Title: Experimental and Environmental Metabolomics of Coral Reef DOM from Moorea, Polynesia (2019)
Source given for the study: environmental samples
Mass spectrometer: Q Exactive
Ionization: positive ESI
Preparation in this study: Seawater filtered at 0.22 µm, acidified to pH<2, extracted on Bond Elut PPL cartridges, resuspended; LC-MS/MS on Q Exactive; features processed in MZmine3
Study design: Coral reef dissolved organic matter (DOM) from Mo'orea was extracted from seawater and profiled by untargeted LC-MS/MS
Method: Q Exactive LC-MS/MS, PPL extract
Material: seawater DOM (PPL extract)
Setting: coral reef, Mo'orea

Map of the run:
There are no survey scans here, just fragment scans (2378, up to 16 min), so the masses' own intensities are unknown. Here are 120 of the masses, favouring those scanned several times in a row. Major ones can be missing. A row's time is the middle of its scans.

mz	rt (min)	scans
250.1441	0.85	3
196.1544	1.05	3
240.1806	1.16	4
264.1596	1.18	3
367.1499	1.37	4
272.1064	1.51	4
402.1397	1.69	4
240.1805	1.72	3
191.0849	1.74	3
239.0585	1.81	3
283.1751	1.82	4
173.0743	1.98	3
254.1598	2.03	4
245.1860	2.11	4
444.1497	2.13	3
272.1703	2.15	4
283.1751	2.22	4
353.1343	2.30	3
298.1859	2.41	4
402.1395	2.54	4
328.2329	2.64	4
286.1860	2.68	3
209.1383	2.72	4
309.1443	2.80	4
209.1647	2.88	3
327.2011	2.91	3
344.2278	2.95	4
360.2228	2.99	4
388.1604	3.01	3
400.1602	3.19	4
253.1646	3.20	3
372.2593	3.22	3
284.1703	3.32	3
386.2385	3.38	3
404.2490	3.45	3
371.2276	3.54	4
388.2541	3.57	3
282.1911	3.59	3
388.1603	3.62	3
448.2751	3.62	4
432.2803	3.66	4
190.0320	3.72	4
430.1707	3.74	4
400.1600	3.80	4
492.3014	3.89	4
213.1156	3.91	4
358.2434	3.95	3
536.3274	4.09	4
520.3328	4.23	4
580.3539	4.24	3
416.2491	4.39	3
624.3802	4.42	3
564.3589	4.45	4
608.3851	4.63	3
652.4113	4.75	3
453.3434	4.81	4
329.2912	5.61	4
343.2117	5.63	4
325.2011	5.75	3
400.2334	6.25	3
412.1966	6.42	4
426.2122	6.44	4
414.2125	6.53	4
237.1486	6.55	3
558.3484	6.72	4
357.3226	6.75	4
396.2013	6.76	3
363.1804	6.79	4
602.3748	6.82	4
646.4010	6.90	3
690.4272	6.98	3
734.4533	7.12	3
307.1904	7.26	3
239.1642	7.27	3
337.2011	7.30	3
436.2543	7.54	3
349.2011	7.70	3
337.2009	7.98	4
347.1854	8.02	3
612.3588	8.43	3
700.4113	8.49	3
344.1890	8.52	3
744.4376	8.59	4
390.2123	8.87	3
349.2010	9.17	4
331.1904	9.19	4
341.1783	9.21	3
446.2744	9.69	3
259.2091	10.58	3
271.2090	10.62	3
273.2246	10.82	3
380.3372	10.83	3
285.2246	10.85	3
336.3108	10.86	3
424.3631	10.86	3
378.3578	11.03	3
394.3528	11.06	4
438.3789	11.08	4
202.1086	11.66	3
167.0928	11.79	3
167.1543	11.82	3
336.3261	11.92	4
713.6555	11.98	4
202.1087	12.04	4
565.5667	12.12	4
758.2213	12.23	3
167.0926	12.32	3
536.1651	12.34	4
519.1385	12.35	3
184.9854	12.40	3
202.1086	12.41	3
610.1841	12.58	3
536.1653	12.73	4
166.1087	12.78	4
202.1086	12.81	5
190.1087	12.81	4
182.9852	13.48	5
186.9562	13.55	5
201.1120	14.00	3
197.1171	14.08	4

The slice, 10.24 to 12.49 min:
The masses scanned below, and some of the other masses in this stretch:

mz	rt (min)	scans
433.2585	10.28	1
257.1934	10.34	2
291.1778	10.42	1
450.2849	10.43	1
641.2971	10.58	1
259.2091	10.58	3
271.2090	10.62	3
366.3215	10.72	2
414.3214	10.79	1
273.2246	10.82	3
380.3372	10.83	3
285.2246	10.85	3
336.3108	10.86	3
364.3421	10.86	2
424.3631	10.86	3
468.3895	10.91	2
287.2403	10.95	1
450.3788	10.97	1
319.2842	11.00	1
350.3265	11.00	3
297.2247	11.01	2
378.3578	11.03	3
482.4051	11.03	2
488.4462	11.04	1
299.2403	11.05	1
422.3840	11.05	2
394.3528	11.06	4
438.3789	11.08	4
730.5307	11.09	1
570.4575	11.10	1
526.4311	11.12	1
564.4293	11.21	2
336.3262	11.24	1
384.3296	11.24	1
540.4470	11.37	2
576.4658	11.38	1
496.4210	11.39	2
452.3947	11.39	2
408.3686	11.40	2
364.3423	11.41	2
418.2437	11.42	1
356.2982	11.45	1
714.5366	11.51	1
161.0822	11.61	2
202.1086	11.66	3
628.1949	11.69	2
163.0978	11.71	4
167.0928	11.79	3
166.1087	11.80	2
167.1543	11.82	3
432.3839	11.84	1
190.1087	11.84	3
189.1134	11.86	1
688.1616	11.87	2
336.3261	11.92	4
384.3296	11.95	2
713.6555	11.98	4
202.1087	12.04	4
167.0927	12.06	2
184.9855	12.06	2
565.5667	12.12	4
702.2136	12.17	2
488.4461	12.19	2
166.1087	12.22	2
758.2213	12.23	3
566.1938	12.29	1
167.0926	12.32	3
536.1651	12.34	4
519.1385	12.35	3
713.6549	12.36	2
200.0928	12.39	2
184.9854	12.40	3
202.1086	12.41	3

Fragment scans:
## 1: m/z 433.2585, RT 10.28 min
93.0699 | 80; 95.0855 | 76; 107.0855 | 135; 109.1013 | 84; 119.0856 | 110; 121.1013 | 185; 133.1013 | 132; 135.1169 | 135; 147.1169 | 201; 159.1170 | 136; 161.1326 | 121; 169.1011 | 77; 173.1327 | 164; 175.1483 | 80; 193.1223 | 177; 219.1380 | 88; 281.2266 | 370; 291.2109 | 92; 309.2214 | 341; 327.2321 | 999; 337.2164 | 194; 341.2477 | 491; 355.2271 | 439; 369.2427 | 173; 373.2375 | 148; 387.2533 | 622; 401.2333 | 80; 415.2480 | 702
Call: The ion is C25H37O6+. (p = 0.99).
Annotated peaks: 415.2480 = C25H35O5+ loss of H2O; 401.2333 = C24H33O5+ loss of CH4O; 387.2533 = C24H35O4+ loss of CH2O2; 373.2375 = C23H33O4+ loss of C2H4O2; 369.2427 = C24H33O3+ loss of CH2O2 + H2O; 355.2271 = C23H31O3+ loss of C2H6O3; 341.2477 = C23H33O2+ loss of C2H4O4; 337.2164 = C23H29O2+; 327.2321 = C22H31O2+; 309.2214 = C22H29O+; 291.2109 = C22H27+; 281.2266 = C21H29+; 219.1380 = C14H19O2+; 193.1223 = C12H17O2+; 175.1483 = C13H19+; 173.1327 = C13H17+; 169.1011 = C13H13+; 161.1326 = C12H17+; 159.1170 = C12H15+; 147.1169 = C11H15+; 135.1169 = C10H15+; 133.1013 = C10H13+; 121.1013 = C9H13+; 119.0856 = C9H11+; 109.1013 = C8H13+; 107.0855 = C8H11+; 95.0855 = C7H11+; 93.0699 = C7H9+

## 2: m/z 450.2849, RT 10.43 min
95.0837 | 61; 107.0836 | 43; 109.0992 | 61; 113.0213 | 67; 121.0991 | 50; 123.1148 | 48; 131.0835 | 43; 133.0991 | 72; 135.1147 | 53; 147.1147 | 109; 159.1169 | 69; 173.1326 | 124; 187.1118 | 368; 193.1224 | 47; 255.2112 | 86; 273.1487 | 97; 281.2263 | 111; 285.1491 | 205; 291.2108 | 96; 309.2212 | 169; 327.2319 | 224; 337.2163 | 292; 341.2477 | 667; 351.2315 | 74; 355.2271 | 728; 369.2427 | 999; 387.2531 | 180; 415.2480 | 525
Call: Likely formula C25H36O6 ([M+NH4]+, ion C25H40NO6+). (p = 0.97).
Annotated peaks: 415.2480 = C25H35O5+ loss of H2O + NH3; 387.2531 = C24H35O4+ loss of CH5NO2; 369.2427 = C24H33O3+; 355.2271 = C23H31O3+; 351.2315 = C24H31O2+; 341.2477 = C23H33O2+; 337.2163 = C23H29O2+; 327.2319 = C22H31O2+; 309.2212 = C22H29O+; 291.2108 = C22H27+; 281.2263 = C21H29+; 273.1487 = C17H21O3+; 255.2112 = C19H27+; 193.1224 = C12H17O2+; 187.1118 = C13H15O+; 173.1326 = C13H17+; 159.1169 = C12H15+

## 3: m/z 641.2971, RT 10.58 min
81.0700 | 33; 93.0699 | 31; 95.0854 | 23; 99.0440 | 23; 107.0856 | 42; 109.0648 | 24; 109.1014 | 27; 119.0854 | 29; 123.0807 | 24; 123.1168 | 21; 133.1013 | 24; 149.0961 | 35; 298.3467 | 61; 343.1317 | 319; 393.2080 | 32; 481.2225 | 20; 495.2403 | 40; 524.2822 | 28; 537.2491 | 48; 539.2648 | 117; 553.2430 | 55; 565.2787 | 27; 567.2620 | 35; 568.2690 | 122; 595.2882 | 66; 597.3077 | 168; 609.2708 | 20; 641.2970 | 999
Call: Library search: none. No formula scored well. Mass differences fit CO2 to 597.3077, C6H10O4 to 495.2403. Fragments with one fitting formula: 149.0961 C10H13O+, 133.1013 C10H13+, 123.1168 C9H15+, 123.0807 C8H11O+, 119.0854 C9H11+, 109.1014 C8H13+, 109.0648 C7H9O+, 107.0856 C8H11+, 99.0440 C5H7O2+, 95.0854 C7H11+, 93.0699 C7H9+, 81.0700 C6H9+.

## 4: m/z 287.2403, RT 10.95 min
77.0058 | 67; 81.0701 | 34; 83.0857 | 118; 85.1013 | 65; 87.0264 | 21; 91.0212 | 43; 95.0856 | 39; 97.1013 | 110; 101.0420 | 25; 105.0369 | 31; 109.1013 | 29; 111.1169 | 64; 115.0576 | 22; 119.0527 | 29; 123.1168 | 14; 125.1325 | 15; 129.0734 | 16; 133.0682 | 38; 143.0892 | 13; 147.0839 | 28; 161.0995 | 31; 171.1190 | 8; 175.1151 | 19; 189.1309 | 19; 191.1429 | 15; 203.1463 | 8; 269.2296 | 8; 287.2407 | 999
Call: Likely formula C17H34OS ([M+H]+, ion C17H35OS+). (p = 0.95).
Annotated peaks: 287.2407 = precursor; 269.2296 = C17H33S+ loss of H2O; 203.1463 = C11H23OS+ loss of C6H12; 189.1309 = C10H21OS+ loss of C7H14; 175.1151 = C9H19OS+; 161.0995 = C8H17OS+; 147.0839 = C7H15OS+; 143.0892 = C8H15S+; 133.0682 = C6H13OS+; 129.0734 = C7H13S+; 125.1325 = C9H17+; 123.1168 = C9H15+; 119.0527 = C5H11OS+; 115.0576 = C6H11S+; 111.1169 = C8H15+; 109.1013 = C8H13+; 105.0369 = C4H9OS+; 101.0420 = C5H9S+; 97.1013 = C7H13+; 95.0856 = C7H11+; 91.0212 = C3H7OS+; 87.0264 = C4H7S+; 85.1013 = C6H13+; 83.0857 = C6H11+; 81.0701 = C6H9+; 77.0058 = C2H5OS+

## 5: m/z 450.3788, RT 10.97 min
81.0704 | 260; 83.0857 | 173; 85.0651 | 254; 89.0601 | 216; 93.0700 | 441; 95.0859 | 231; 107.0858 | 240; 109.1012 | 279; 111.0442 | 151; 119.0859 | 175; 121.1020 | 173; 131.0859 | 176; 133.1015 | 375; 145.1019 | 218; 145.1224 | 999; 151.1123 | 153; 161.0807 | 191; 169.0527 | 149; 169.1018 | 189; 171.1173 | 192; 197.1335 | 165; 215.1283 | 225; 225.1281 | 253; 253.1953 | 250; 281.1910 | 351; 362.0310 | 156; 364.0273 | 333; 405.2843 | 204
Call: The ion is C24H52NO6+. Another ion of the same compound would help confirm this. (p = 0.90).
Annotated peaks: 215.1283 = C11H19O4+; 171.1173 = C13H15+; 169.1018 = C13H13+; 161.0807 = C7H13O4+; 151.1123 = C10H15O+; 145.1224 = C8H17O2+; 145.1019 = C11H13+; 133.1015 = C10H13+; 131.0859 = C10H11+; 121.1020 = C9H13+; 119.0859 = C9H11+; 111.0442 = C6H7O2+; 109.1012 = C8H13+; 107.0858 = C8H11+; 95.0859 = C7H11+; 93.0700 = C7H9+; 85.0651 = C5H9O+; 83.0857 = C6H11+; 81.0704 = C6H9+

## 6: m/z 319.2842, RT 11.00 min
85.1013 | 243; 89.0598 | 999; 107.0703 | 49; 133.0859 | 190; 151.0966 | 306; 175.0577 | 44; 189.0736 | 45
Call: Formula C18H38O4, ion [M+H]+. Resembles Triethylene Glycol Monododecyl Ether (CCCCCCCCCCCCOCCOCCOCCO) but not peak for peak; possibly an isomer. The spectrum does not place double bonds or branches.
Annotated peaks: 151.0966 = C6H15O4+; 107.0703 = C4H11O3+; 85.1013 = C6H13+

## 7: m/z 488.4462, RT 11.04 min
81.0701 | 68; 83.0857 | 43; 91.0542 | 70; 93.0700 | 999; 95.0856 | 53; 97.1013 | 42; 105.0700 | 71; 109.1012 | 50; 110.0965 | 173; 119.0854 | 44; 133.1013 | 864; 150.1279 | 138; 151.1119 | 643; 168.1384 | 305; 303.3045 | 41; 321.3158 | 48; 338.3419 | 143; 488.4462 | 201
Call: The ion is C32H58NO2+. (p = 0.93).
Annotated peaks: 488.4462 = precursor; 338.3419 = C22H44NO+; 321.3158 = C22H41O+; 303.3045 = C22H39+; 168.1384 = C10H18NO+; 151.1119 = C10H15O+; 150.1279 = C10H16N+; 133.1013 = C10H13+; 119.0854 = C9H11+; 110.0965 = C7H12N+; 109.1012 = C8H13+; 105.0700 = C8H9+; 97.1013 = C7H13+; 95.0856 = C7H11+; 93.0700 = C7H9+; 91.0542 = C7H7+; 83.0857 = C6H11+; 81.0701 = C6H9+

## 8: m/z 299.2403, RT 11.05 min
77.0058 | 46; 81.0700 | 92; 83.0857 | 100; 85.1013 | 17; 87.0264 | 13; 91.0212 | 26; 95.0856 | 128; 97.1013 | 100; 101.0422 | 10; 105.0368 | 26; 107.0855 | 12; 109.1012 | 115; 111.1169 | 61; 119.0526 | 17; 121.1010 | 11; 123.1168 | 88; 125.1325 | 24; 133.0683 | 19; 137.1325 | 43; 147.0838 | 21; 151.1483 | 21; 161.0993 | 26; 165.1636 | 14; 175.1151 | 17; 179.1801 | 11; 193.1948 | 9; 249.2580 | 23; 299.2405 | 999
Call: Likely formula C18H34OS ([M+H]+, ion C18H35OS+). (p = 0.91).
Annotated peaks: 299.2405 = precursor; 249.2580 = C18H33+ loss of H2OS; 193.1948 = C14H25+; 179.1801 = C13H23+; 175.1151 = C9H19OS+; 165.1636 = C12H21+; 161.0993 = C8H17OS+; 151.1483 = C11H19+; 147.0838 = C7H15OS+; 137.1325 = C10H17+; 133.0683 = C6H13OS+; 125.1325 = C9H17+; 123.1168 = C9H15+; 121.1010 = C9H13+; 119.0526 = C5H11OS+; 111.1169 = C8H15+; 109.1012 = C8H13+; 107.0855 = C8H11+; 105.0368 = C4H9OS+; 101.0422 = C5H9S+; 97.1013 = C7H13+; 95.0856 = C7H11+; 91.0212 = C3H7OS+; 87.0264 = C4H7S+; 85.1013 = C6H13+; 83.0857 = C6H11+; 81.0700 = C6H9+; 77.0058 = C2H5OS+

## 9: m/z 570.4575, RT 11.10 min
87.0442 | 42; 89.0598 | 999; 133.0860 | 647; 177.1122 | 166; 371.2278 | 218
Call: Likely formula C29H60O9 ([M+NH4]+, ion C29H64NO9+). (p = 0.96). Likely class: Organooxygen compounds.
Structure candidates for C29H60O9 [M+NH4]+, most likely first: CCCCCCCCCCCC(C)OCCOCCOCCOCCOCCOCCOCCOCCO (0.26); CCCCCCCCCCCCCOCCOCCOCCOCCOCCOCCOCCOCCO (0.14); CCCCCCCCCCC(CC)OCCOCCOCCOCCOCCOCCOCCOCCO (in silico) (0.04); CCCCCCC(CCCCCC)OCCOCCOCCOCCOCCOCCOCCOCCO (in silico) (0.03); not listed (0.53)
Annotated peaks: 371.2278 = C16H35O9+; 177.1122 = C8H17O4+; 133.0860 = C6H13O3+; 89.0598 = C4H9O2+; 87.0442 = C4H7O2+

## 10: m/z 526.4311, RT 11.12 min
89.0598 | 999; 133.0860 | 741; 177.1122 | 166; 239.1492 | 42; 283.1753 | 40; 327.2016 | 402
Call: Likely formula C27H56O8 ([M+NH4]+, ion C27H60NO8+). (p = 0.99).
Structure candidates for C27H56O8 [M+NH4]+, most likely first: CCCCCCCCCCCCCOCCOCCOCCOCCOCCOCCOCCO (0.19); CCCCCCCCCCCC(C)OCCOCCOCCOCCOCCOCCOCCO (in silico) (0.10); not listed (0.71)
Annotated peaks: 327.2016 = C14H31O8+; 283.1753 = C12H27O7+; 239.1492 = C10H23O6+

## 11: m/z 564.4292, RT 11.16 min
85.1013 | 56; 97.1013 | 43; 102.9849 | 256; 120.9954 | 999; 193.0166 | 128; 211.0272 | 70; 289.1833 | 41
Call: The ion is C30H62NO6S+. (p = 0.92).
Annotated peaks: 289.1833 = C15H29O3S+; 211.0272 = C6H11O6S+; 193.0166 = C6H9O5S+; 120.9954 = C3H5O3S+; 102.9849 = C3H3O2S+; 97.1013 = C7H13+; 85.1013 = C6H13+

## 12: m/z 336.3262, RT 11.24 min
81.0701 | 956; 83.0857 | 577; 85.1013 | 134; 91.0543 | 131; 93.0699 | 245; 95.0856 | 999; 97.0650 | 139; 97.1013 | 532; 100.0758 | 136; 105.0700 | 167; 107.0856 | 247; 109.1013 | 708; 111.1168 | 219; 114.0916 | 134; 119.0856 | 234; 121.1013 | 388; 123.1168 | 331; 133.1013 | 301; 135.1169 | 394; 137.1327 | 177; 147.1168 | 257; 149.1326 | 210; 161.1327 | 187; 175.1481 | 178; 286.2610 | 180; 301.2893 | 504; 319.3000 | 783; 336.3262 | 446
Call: The ion is C22H42NO+. (p = 0.99).
Annotated peaks: 336.3262 = precursor; 319.3000 = C22H39O+ loss of NH3; 301.2893 = C22H37+ loss of H2O + NH3; 175.1481 = C13H19+; 161.1327 = C12H17+; 149.1326 = C11H17+; 147.1168 = C11H15+; 137.1327 = C10H17+; 135.1169 = C10H15+; 133.1013 = C10H13+; 123.1168 = C9H15+; 121.1013 = C9H13+; 119.0856 = C9H11+; 114.0916 = C6H12NO+; 111.1168 = C8H15+; 109.1013 = C8H13+; 107.0856 = C8H11+; 105.0700 = C8H9+; 100.0758 = C5H10NO+; 97.1013 = C7H13+; 97.0650 = C6H9O+; 95.0856 = C7H11+; 93.0699 = C7H9+; 91.0543 = C7H7+; 85.1013 = C6H13+; 83.0857 = C6H11+; 81.0701 = C6H9+

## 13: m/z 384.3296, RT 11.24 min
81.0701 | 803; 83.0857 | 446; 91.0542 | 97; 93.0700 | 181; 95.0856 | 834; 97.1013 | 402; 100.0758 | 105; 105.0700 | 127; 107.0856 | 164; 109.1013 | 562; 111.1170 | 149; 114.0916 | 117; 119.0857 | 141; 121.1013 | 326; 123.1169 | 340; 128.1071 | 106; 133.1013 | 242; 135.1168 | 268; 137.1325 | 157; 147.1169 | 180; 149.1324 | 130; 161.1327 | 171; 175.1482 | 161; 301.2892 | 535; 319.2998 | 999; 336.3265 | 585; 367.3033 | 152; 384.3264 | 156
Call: Likely formula C23H45NOS ([M+H]+, ion C23H46NOS+). (p = 0.85).
Annotated peaks: 384.3264 = precursor; 367.3033 = C23H43OS+ loss of NH3; 336.3265 = C22H42NO+ loss of CH4S; 319.2998 = C22H39O+; 301.2892 = C22H37+; 175.1482 = C13H19+; 161.1327 = C12H17+; 149.1324 = C11H17+; 147.1169 = C11H15+; 137.1325 = C10H17+; 135.1168 = C10H15+; 133.1013 = C10H13+; 128.1071 = C7H14NO+; 123.1169 = C9H15+; 121.1013 = C9H13+; 119.0857 = C9H11+; 114.0916 = C6H12NO+; 111.1170 = C8H15+; 109.1013 = C8H13+; 107.0856 = C8H11+; 105.0700 = C8H9+; 100.0758 = C5H10NO+; 97.1013 = C7H13+; 95.0856 = C7H11+; 93.0700 = C7H9+; 91.0542 = C7H7+; 83.0857 = C6H11+; 81.0701 = C6H9+

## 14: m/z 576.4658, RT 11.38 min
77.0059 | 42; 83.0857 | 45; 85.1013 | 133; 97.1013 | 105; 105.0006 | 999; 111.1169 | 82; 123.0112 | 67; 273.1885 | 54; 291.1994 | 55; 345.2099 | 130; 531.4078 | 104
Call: The ion is C32H66NO5S+. (p = 0.96). Likely class: Carboxylic acids and derivatives.
Annotated peaks: 531.4078 = C30H59O5S+ loss of C2H7N; 291.1994 = C15H31O3S+; 273.1885 = C15H29O2S+; 123.0112 = C3H7O3S+; 111.1169 = C8H15+; 105.0006 = C3H5O2S+; 97.1013 = C7H13+; 85.1013 = C6H13+; 83.0857 = C6H11+; 77.0059 = C2H5OS+

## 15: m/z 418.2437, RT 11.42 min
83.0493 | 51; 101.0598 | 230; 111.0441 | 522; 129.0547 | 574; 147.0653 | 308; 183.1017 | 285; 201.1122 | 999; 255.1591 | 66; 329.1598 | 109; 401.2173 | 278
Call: Formula C20H32O8, ion [M+NH4]+. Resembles (AA-BD)2 cylic (O=C1CCCCC(=O)OCCCCOC(=O)CCCCC(=O)OCCCCO1) but not peak for peak; possibly an isomer.
Annotated peaks: 401.2173 = C20H33O8+ loss of NH3; 255.1591 = C14H23O4+; 201.1122 = C10H17O4+; 183.1017 = C10H15O3+; 147.0653 = C6H11O4+; 129.0547 = C6H9O3+; 111.0441 = C6H7O2+; 101.0598 = C5H9O2+; 83.0493 = C5H7O+

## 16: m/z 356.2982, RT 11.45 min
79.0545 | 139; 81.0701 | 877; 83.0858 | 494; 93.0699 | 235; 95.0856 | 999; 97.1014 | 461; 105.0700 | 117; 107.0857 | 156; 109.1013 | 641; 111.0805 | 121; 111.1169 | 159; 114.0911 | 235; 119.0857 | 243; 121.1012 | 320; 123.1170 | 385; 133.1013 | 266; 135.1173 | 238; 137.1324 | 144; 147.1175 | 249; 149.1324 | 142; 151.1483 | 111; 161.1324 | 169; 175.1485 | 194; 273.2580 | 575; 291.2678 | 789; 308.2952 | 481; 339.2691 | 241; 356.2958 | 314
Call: Ion C21H42NOS+; neutral C21H41NOS, RDBE 2; structure open.
Annotated peaks: 356.2958 = precursor; 308.2952 = C20H38NO+ loss of CH4S; 291.2678 = C20H35O+; 273.2580 = C20H33+; 175.1485 = C13H19+; 161.1324 = C12H17+; 151.1483 = C11H19+; 149.1324 = C11H17+; 147.1175 = C11H15+; 137.1324 = C10H17+; 135.1173 = C10H15+; 133.1013 = C10H13+; 123.1170 = C9H15+; 121.1012 = C9H13+; 119.0857 = C9H11+; 114.0911 = C6H12NO+; 111.1169 = C8H15+; 111.0805 = C7H11O+; 109.1013 = C8H13+; 107.0857 = C8H11+; 105.0700 = C8H9+; 97.1014 = C7H13+; 95.0856 = C7H11+; 93.0699 = C7H9+; 83.0858 = C6H11+; 81.0701 = C6H9+; 79.0545 = C6H7+

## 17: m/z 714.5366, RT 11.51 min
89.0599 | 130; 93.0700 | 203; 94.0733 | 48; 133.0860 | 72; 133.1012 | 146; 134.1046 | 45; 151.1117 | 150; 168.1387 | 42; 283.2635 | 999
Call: Likely formula C36H72O12 ([M+NH4]+, ion C36H76NO12+). (p = 0.92). Likely class: Fatty Acyls.
Structure candidates for C36H72O12 [M+NH4]+, most likely first: CCCCCCCCCCCCCCCC(=O)OCCOCCOCCOCCOCCOCCOCCOCCOCCOCCO (0.51); not listed (0.49)
Annotated peaks: 283.2635 = C18H35O2+; 168.1387 = C10H18NO+; 151.1117 = C10H15O+; 133.1012 = C10H13+; 133.0860 = C6H13O3+; 93.0700 = C7H9+; 89.0599 = C4H9O2+

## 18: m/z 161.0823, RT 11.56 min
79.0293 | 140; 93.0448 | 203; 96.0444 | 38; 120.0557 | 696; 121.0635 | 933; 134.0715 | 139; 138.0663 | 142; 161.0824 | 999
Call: The ion is C8H9N4+. (p = 1.00).
Annotated peaks: 161.0824 = precursor; 134.0715 = C7H8N3+ loss of HCN; 121.0635 = C6H7N3+•; 120.0557 = C6H6N3+ loss of C2H3N; 93.0448 = C5H5N2+ loss of C3H4N2; 79.0293 = C4H3N2+ loss of C4H6N2

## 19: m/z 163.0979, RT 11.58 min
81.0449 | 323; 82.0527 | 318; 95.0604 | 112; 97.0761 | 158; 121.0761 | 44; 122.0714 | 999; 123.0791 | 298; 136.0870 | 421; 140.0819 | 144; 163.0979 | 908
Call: The ion is C8H11N4+. (p = 1.00).
Annotated peaks: 163.0979 = precursor; 136.0870 = C7H10N3+ loss of HCN; 123.0791 = C6H9N3+•; 122.0714 = C6H8N3+ loss of C2H3N; 121.0761 = C7H9N2+ loss of CH2N2; 97.0761 = C5H9N2+ loss of C3H2N2; 95.0604 = C5H7N2+ loss of C3H4N2; 81.0449 = C4H5N2+ loss of C4H6N2

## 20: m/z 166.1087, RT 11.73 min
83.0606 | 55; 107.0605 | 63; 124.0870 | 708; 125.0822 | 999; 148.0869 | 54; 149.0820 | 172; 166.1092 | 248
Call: The ion is C7H12N5+. (p = 1.00).
Annotated peaks: 166.1092 = precursor; 149.0820 = C7H9N4+ loss of NH3; 125.0822 = C5H9N4+ loss of C2H3N; 124.0870 = C6H10N3+ loss of CH2N2; 107.0605 = C6H7N2+ loss of CH5N3; 83.0606 = C4H7N2+ loss of C3H5N3

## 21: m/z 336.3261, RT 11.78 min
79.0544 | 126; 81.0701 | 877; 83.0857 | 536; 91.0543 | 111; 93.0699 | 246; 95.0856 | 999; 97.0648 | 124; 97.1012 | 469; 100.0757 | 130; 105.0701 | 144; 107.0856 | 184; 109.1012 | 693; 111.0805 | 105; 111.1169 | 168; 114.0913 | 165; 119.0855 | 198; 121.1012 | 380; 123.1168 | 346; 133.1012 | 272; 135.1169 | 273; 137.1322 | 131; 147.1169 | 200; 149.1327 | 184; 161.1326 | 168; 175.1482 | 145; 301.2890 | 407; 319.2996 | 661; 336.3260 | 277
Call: Likely formula C22H41NO ([M+H]+, ion C22H42NO+). (p = 0.95).
Annotated peaks: 336.3260 = precursor; 319.2996 = C22H39O+ loss of NH3; 301.2890 = C22H37+ loss of H2O + NH3; 175.1482 = C13H19+; 161.1326 = C12H17+; 149.1327 = C11H17+; 147.1169 = C11H15+; 137.1322 = C10H17+; 135.1169 = C10H15+; 133.1012 = C10H13+; 123.1168 = C9H15+; 121.1012 = C9H13+; 119.0855 = C9H11+; 114.0913 = C6H12NO+; 111.1169 = C8H15+; 111.0805 = C7H11O+; 109.1012 = C8H13+; 107.0856 = C8H11+; 105.0701 = C8H9+; 100.0757 = C5H10NO+; 97.1012 = C7H13+; 97.0648 = C6H9O+; 95.0856 = C7H11+; 93.0699 = C7H9+; 91.0543 = C7H7+; 83.0857 = C6H11+; 81.0701 = C6H9+; 79.0544 = C6H7+

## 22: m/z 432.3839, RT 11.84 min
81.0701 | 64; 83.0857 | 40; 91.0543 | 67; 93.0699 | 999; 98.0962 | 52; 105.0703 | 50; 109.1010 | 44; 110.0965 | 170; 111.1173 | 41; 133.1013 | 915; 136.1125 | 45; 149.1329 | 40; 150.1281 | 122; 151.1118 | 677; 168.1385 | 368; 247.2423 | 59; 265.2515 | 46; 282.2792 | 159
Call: Likely formula C28H49NO2 ([M+H]+, ion C28H50NO2+). (p = 0.76).
Annotated peaks: 282.2792 = C18H36NO+; 247.2423 = C18H31+; 168.1385 = C10H18NO+; 151.1118 = C10H15O+; 150.1281 = C10H16N+; 149.1329 = C11H17+; 136.1125 = C9H14N+; 133.1013 = C10H13+; 111.1173 = C8H15+; 110.0965 = C7H12N+; 109.1010 = C8H13+; 105.0703 = C8H9+; 98.0962 = C6H12N+; 93.0699 = C7H9+; 91.0543 = C7H7+; 83.0857 = C6H11+; 81.0701 = C6H9+

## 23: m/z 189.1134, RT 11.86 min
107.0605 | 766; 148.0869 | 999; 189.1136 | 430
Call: The ion is C10H13N4+. (p = 0.99).
Annotated peaks: 189.1136 = precursor; 148.0869 = C8H10N3+ loss of C2H3N; 107.0605 = C6H7N2+ loss of C4H6N2

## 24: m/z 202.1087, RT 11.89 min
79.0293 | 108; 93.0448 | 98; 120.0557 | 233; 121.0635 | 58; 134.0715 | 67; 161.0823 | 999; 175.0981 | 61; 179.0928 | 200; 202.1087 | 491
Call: The ion is C10H12N5+. (p = 0.99).
Annotated peaks: 202.1087 = precursor; 175.0981 = C9H11N4+ loss of HCN; 161.0823 = C8H9N4+ loss of C2H3N; 134.0715 = C7H8N3+ loss of C3H4N2; 120.0557 = C6H6N3+ loss of C4H6N2; 93.0448 = C5H5N2+; 79.0293 = C4H3N2+

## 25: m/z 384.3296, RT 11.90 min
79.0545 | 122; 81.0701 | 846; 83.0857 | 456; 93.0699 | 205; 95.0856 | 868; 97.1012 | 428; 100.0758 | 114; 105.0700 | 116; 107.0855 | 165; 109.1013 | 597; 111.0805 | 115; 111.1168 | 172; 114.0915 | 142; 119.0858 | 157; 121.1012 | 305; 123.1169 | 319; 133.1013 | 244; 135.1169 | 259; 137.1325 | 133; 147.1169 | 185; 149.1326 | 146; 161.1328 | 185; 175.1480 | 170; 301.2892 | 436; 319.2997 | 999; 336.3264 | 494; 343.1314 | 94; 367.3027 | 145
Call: Likely formula C23H45NOS ([M+H]+, ion C23H46NOS+). (p = 0.85).
Annotated peaks: 367.3027 = C23H43OS+ loss of NH3; 336.3264 = C22H42NO+ loss of CH4S; 319.2997 = C22H39O+; 301.2892 = C22H37+; 175.1480 = C13H19+; 161.1328 = C12H17+; 149.1326 = C11H17+; 147.1169 = C11H15+; 137.1325 = C10H17+; 135.1169 = C10H15+; 133.1013 = C10H13+; 123.1169 = C9H15+; 121.1012 = C9H13+; 119.0858 = C9H11+; 114.0915 = C6H12NO+; 111.1168 = C8H15+; 111.0805 = C7H11O+; 109.1013 = C8H13+; 107.0855 = C8H11+; 105.0700 = C8H9+; 100.0758 = C5H10NO+; 97.1012 = C7H13+; 95.0856 = C7H11+; 93.0699 = C7H9+; 83.0857 = C6H11+; 81.0701 = C6H9+; 79.0545 = C6H7+

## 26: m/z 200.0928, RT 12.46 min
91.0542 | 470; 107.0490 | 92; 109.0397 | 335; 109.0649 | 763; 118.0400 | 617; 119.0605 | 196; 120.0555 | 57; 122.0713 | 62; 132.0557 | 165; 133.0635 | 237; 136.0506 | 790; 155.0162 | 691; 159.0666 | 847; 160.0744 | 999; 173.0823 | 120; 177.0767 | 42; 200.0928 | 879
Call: The ion is C10H10N5+. This scan alone may not settle the call. (p = 0.91).
Annotated peaks: 200.0928 = precursor; 173.0823 = C9H9N4+ loss of HCN; 160.0744 = C8H8N4+•; 159.0666 = C8H7N4+ loss of C2H3N; 133.0635 = C7H7N3+•; 132.0557 = C7H6N3+ loss of C3H4N2; 122.0713 = C6H8N3+ loss of C4H2N2; 120.0555 = C6H6N3+ loss of C4H4N2; 119.0605 = C7H7N2+ loss of C3H3N3; 118.0400 = C6H4N3+ loss of C4H6N2; 91.0542 = C7H7+

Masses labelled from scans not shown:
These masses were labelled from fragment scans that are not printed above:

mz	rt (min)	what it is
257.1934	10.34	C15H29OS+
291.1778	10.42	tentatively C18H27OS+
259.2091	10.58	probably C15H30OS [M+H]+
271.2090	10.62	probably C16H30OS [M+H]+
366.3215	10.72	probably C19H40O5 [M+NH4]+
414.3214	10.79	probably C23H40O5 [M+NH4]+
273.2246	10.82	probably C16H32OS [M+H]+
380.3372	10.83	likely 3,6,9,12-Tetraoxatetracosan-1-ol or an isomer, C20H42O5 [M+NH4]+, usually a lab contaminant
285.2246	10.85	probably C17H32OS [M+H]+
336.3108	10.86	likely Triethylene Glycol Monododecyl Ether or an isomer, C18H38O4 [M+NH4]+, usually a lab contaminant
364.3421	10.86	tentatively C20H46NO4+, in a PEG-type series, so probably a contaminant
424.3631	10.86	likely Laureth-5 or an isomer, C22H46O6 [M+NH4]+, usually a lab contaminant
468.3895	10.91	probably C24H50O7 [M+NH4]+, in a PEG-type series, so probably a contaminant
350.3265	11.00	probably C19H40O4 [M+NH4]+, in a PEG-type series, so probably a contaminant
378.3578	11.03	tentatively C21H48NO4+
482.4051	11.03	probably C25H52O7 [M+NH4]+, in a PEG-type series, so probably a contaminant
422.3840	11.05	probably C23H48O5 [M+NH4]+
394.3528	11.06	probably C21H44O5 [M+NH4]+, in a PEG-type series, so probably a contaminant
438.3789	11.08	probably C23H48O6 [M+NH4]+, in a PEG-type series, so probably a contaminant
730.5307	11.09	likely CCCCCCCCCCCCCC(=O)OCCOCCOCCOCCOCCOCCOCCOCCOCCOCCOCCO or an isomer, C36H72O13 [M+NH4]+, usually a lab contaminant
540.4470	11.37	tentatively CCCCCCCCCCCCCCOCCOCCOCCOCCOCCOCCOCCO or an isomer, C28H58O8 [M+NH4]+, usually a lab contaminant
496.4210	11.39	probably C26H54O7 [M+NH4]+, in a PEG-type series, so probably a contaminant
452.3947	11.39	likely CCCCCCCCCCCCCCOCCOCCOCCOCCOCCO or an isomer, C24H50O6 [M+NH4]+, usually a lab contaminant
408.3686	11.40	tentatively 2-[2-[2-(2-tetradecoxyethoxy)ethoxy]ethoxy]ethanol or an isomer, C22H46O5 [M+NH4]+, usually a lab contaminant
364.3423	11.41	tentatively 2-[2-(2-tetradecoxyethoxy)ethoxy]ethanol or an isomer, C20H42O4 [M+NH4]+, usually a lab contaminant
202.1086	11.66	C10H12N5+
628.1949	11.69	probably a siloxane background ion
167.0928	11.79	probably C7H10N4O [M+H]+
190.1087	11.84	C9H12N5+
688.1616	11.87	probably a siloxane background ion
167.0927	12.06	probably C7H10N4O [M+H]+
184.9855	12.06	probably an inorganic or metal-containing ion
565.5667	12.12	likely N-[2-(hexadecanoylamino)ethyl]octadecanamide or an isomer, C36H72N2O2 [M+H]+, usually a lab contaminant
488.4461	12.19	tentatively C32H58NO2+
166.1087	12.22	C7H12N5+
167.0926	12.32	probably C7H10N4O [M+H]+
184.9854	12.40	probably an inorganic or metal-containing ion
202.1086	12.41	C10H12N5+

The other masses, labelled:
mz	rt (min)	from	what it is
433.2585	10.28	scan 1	C25H37O6+
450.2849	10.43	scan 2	probably C25H36O6 [M+NH4]+
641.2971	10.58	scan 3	unassigned
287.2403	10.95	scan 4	probably C17H34OS [M+H]+
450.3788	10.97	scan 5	probably C24H52NO6+
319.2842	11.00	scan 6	tentatively Triethylene Glycol Monododecyl Ether or an isomer, C18H38O4 [M+H]+, usually a lab contaminant
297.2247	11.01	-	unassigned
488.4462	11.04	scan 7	C32H58NO2+
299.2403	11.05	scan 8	probably C18H34OS [M+H]+
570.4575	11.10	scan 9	probably C29H60O9 [M+NH4]+, in a PEG-type series, so probably a contaminant
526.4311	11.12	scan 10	probably C27H56O8 [M+NH4]+, in a PEG-type series, so probably a contaminant
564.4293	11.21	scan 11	C30H62NO6S+
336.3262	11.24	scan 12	C22H42NO+
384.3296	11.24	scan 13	probably C23H45NOS [M+H]+
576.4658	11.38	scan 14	C32H66NO5S+
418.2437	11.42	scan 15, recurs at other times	tentatively (AA-BD)2 cylic or an isomer, C20H32O8 [M+NH4]+, usually a lab contaminant (perhaps background, or a peak's tail)
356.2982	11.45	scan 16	C21H42NOS+
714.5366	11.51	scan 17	probably C36H72O12 [M+NH4]+
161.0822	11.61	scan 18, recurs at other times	C8H9N4+ (perhaps background, or a peak's tail)
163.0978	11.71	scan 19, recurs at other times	C8H11N4+ (perhaps background, or a peak's tail)
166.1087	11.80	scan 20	C7H12N5+
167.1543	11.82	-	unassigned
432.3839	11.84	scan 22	probably C28H49NO2 [M+H]+
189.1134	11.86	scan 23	C10H13N4+
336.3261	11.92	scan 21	probably C22H41NO [M+H]+
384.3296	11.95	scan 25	probably C23H45NOS [M+H]+
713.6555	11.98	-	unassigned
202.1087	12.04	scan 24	C10H12N5+
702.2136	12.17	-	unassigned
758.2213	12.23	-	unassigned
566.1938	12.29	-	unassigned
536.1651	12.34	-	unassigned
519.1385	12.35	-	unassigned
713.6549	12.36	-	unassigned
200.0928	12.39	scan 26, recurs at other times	probably C10H10N5+ (perhaps background, or a peak's tail)